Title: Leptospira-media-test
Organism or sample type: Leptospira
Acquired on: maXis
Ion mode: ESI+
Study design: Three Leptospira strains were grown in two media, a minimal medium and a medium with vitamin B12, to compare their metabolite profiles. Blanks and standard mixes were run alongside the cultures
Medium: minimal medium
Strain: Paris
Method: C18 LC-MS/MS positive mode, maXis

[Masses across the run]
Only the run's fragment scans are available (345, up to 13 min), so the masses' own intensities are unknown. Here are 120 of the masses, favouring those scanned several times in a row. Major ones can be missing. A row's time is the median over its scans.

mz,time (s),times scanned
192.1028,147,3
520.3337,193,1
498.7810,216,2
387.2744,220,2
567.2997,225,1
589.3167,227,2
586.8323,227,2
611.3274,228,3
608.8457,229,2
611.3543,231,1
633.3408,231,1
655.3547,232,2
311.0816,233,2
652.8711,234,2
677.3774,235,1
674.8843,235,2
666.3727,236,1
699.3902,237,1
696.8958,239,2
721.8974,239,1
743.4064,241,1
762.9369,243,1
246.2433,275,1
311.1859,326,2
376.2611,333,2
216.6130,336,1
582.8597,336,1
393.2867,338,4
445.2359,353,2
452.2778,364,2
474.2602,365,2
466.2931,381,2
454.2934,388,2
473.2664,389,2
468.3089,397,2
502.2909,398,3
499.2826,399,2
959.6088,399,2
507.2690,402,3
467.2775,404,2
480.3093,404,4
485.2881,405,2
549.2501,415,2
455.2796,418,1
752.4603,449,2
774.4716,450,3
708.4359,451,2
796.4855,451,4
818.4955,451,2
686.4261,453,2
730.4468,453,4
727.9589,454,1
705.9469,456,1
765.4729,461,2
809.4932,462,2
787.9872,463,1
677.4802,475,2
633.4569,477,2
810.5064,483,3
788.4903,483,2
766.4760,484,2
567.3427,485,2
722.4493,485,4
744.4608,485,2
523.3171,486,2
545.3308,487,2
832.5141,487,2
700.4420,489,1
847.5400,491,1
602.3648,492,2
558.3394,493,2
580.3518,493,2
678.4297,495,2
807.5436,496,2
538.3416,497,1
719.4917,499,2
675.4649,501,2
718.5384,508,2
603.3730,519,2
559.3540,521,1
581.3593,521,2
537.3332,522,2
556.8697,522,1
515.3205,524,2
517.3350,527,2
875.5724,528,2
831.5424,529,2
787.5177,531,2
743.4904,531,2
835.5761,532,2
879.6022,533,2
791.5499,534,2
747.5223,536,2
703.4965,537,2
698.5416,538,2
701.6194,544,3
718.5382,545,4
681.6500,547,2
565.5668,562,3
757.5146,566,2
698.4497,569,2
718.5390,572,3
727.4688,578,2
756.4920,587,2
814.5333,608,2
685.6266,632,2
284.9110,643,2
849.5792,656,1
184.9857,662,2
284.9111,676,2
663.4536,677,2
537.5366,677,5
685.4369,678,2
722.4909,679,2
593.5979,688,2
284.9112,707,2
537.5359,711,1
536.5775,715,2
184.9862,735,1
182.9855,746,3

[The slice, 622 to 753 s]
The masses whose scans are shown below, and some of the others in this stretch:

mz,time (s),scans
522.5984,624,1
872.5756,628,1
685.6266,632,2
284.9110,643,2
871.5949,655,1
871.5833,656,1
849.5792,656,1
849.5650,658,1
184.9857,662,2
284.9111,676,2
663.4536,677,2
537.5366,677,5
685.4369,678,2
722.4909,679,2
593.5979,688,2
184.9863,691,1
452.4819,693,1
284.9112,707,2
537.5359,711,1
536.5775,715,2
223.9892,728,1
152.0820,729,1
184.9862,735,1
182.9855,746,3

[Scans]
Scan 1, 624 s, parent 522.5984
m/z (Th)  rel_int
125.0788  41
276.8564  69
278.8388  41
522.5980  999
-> Ion formula probably C36H76N+.

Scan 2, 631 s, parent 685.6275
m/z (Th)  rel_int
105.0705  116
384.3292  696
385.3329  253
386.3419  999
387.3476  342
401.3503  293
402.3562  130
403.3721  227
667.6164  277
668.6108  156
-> Ion formula probably C44H81N2O3+. Confidence 0.59.
Structure candidates for C44H80N2O3 [M+H]+, most likely first:
  26% CCCCCCCCCCCCCCCCCC(=O)NCc1cccc(CNC(=O)CCCCCCCCCCC(O)CCCCCC)c1
  74% other
Peaks:
  105.0705: C8H9+
  386.3419: C26H44NO+
  401.3503: C26H45N2O+
  667.6164: C44H79N2O2+ loss of H2O

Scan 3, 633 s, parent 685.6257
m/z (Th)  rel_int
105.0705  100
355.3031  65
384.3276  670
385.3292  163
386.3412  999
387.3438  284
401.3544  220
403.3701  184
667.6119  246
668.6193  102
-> Ion formula probably C44H81N2O3+. Confidence 0.59.
Structure candidates for C44H80N2O3 [M+H]+, most likely first:
  26% CCCCCCCCCCCCCCCCCC(=O)NCc1cccc(CNC(=O)CCCCCCCCCCC(O)CCCCCC)c1
  74% other
Peaks:
  105.0705: C8H9+
  384.3276: C26H42NO+
  386.3412: C26H44NO+
  401.3544: C26H45N2O+
  403.3701: C26H47N2O+
  667.6119: C44H79N2O2+ loss of H2O
  668.6193: C44H80N2O2+•

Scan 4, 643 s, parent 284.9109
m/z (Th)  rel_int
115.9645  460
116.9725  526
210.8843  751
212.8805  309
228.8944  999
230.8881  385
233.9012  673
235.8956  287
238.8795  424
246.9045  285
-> Reads as inorganic or metal-containing ion. Confidence 0.80.

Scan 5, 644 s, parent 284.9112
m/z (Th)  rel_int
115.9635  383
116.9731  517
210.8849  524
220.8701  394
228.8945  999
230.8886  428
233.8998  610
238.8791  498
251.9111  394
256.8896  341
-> Reads as inorganic or metal-containing ion. Confidence 0.80.

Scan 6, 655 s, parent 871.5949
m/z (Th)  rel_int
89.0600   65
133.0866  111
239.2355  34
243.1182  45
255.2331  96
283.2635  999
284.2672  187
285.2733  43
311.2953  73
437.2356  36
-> Small ions: 133.0866 C6H13O3+, 89.0600 C4H9O2+. No confident formula. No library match.

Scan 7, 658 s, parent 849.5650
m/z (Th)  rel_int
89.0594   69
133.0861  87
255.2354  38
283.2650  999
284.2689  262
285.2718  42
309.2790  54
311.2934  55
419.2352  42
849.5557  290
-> Small ions: 133.0861 C6H13O3+, 89.0594 C4H9O2+. No confident formula. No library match.

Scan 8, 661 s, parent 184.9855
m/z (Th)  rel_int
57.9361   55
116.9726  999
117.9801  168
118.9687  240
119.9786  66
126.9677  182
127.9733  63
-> Reads as inorganic or metal-containing ion. Confidence 0.80.

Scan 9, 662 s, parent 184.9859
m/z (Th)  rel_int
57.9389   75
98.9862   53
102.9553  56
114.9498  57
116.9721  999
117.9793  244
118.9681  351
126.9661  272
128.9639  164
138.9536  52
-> Reads as inorganic or metal-containing ion. Confidence 0.80.

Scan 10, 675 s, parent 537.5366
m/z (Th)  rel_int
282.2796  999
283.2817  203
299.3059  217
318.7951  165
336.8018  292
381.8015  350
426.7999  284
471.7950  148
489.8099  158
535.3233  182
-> Tentatively N-[2-(hexadecanoylamino)ethyl]hexadecanamide, CCCCCCCCCCCCCCCC(=O)NCCNC(=O)CCCCCCCCCCCCCCC or a related isomer (C34H68N2O2, [M+H]+). Much of the strong signal is not assigned to this ion.

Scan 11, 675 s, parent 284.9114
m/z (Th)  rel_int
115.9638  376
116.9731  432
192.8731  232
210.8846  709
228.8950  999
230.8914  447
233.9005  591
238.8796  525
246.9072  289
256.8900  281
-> Reads as inorganic or metal-containing ion. Confidence 0.80.

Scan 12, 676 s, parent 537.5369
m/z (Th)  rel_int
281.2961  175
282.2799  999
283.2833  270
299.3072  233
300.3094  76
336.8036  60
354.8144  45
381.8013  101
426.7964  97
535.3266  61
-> Tentatively N-[2-(hexadecanoylamino)ethyl]hexadecanamide, CCCCCCCCCCCCCCCC(=O)NCCNC(=O)CCCCCCCCCCCCCCC or a related isomer (C34H68N2O2, [M+H]+). Confidence 0.60. Likely class: Fatty Acyls. This scan alone may not settle the call.
Peaks:
  281.2961: C18H37N2+
  282.2799: C18H36NO+
  299.3072: C18H39N2O+

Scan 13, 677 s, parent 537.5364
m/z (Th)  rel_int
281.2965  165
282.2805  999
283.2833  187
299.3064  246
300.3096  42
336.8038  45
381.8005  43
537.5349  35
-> Tentatively N-[2-(hexadecanoylamino)ethyl]hexadecanamide, CCCCCCCCCCCCCCCC(=O)NCCNC(=O)CCCCCCCCCCCCCCC or a related isomer (C34H68N2O2, [M+H]+). Confidence 0.60. Likely class: Fatty Acyls. This scan alone may not settle the call.
Peaks:
  281.2965: C18H37N2+
  282.2805: C18H36NO+
  299.3064: C18H39N2O+
  537.5349: C34H69N2O2+ (precursor)

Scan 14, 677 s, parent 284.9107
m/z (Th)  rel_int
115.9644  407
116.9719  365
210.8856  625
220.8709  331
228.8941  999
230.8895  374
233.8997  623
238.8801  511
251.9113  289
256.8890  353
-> Reads as inorganic or metal-containing ion. Confidence 0.80.

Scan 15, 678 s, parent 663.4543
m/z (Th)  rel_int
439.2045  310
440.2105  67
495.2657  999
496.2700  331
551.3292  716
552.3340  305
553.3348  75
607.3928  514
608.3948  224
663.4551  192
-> [M+H]+, C42H63O4P, CC(C)(C)c1ccc(OP(=O)(Oc2ccc(C(C)(C)C)cc2C(C)(C)C)Oc2ccc(C(C)(C)C)cc2C(C)(C)C)c(C(C)(C)C)c1, Tris(2,4-di-tert-butylphenyl)phosphate [level 2]. (Organic acids and derivatives > Organic phosphoric acids and derivatives).
Peaks:
  439.2045: C26H32O4P+
  495.2657: C30H40O4P+ loss of C12H24
  551.3292: C34H48O4P+ loss of C8H16
  607.3928: C38H56O4P+ loss of C4H8
  663.4551: C42H64O4P+ (precursor)

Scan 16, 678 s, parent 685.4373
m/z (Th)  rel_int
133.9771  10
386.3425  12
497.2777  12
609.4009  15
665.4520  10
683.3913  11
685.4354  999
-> Appears at about the same time as scan 15, and together they fit one molecule, C42H63O4P, as [M+H]+ there and [M+Na]+ here. [M+Na]+ of C42H63O4P, probably Tris(2,4-di-tert-butylphenyl)phosphate, CC(C)(C)c1ccc(OP(=O)(Oc2ccc(C(C)(C)C)cc2C(C)(C)C)Oc2ccc(C(C)(C)C)cc2C(C)(C)C)c(C(C)(C)C)c1. Confidence 0.75. Likely class: Organic phosphoric acids and derivatives. Another ion of the same compound would help confirm this.
Peaks:
  497.2777: C28H43NaO4P+ loss of C14H20
  609.4009: C36H59NaO4P+ loss of C6H4
  685.4354: C42H63NaO4P+ (precursor)

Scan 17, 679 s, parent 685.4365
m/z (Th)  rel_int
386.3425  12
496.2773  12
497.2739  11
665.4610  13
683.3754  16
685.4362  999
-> Elutes with scan 15, and together they fit one molecule, C42H63O4P, as [M+H]+ there and [M+Na]+ here. So this ion is probably C42H63NaO4P+.

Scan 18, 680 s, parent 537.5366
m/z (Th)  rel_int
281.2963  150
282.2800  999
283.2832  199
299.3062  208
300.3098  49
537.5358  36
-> Tentatively N-[2-(hexadecanoylamino)ethyl]hexadecanamide, CCCCCCCCCCCCCCCC(=O)NCCNC(=O)CCCCCCCCCCCCCCC or a related isomer (C34H68N2O2, [M+H]+). Confidence 0.68. Likely class: Fatty Acyls.
Peaks:
  281.2963: C18H37N2+
  282.2800: C18H36NO+
  299.3062: C18H39N2O+
  537.5358: C34H69N2O2+ (precursor)

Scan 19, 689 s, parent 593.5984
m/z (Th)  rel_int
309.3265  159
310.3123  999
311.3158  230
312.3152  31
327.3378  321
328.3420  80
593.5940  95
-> Ion formula probably C38H77N2O2+. The call may need more than this one scan.

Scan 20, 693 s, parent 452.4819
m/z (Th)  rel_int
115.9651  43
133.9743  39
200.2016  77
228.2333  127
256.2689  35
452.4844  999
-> Ion formula probably C30H62NO+. Confidence 0.53.
Structure candidates for C30H61NO [M+H]+, most likely first:
  33% N-hexadecyltetradecanamide, CCCCCCCCCCCCCCCCNC(=O)CCCCCCCCCCCCC
  5% N-octadecyldodecanamide, CCCCCCCCCCCCCCCCCCNC(=O)CCCCCCCCCCC
  3% 2-decyl-3-methylnonadecanamide, CCCCCCCCCCCCCCCCC(C)C(CCCCCCCCCC)C(N)=O
  59% other
Peaks:
  200.2016: C12H26NO+
  228.2333: C14H30NO+
  452.4844: C30H62NO+ (precursor)

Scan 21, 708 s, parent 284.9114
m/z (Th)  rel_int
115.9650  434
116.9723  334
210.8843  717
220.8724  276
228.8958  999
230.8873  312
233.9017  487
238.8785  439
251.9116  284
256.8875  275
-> Reads as inorganic or metal-containing ion. Confidence 0.80.

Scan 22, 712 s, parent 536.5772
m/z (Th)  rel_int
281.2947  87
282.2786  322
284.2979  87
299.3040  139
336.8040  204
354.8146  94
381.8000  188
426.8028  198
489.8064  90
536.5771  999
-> Reads as inorganic or metal-containing ion. Confidence 0.80.

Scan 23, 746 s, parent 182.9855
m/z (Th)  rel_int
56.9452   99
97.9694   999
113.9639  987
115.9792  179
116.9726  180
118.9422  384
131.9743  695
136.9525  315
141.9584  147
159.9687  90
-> Reads as inorganic or metal-containing ion. Confidence 0.80.

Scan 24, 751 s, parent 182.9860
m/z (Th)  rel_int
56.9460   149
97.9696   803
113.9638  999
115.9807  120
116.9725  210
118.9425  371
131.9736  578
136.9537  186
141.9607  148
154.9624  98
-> Reads as inorganic or metal-containing ion. Confidence 0.80.

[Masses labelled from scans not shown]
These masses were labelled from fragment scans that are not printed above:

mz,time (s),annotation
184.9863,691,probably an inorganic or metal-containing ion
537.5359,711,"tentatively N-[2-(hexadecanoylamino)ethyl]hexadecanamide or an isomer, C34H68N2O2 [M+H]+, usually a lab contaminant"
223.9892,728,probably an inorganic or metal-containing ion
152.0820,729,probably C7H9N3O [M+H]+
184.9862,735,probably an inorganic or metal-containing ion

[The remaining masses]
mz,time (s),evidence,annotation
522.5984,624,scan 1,tentatively C36H76N+
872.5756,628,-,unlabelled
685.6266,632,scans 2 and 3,tentatively C44H81N2O3+
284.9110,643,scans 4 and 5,probably an inorganic or metal-containing ion
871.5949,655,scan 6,unlabelled
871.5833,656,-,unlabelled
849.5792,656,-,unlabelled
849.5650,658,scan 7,unlabelled
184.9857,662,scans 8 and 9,probably an inorganic or metal-containing ion
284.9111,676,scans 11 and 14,probably an inorganic or metal-containing ion
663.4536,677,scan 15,"putatively Tris(2,4-di-tert-butylphenyl)phosphate, C42H63O4P [M+H]+, usually a lab contaminant"
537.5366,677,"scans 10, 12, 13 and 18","tentatively N-[2-(hexadecanoylamino)ethyl]hexadecanamide or an isomer, C34H68N2O2 [M+H]+ (the spectrum may be mixed), usually a lab contaminant"
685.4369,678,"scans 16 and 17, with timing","probably [M+Na]+ of the molecule that gives 663.4536 (putatively Tris(2,4-di-tert-butylphenyl)phosphate), usually a lab contaminant"
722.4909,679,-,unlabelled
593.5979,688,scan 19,tentatively C38H77N2O2+
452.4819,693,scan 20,tentatively C30H62NO+
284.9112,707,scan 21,probably an inorganic or metal-containing ion
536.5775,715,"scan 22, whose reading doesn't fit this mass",unlabelled
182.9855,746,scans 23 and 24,probably an inorganic or metal-containing ion

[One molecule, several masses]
- At 677 s, 2 masses probably come from one molecule, putatively Tris(2,4-di-tert-butylphenyl)phosphate (C42H63O4P), usually a lab contaminant: 663.4536 [M+H]+ and 685.4369 [M+Na]+.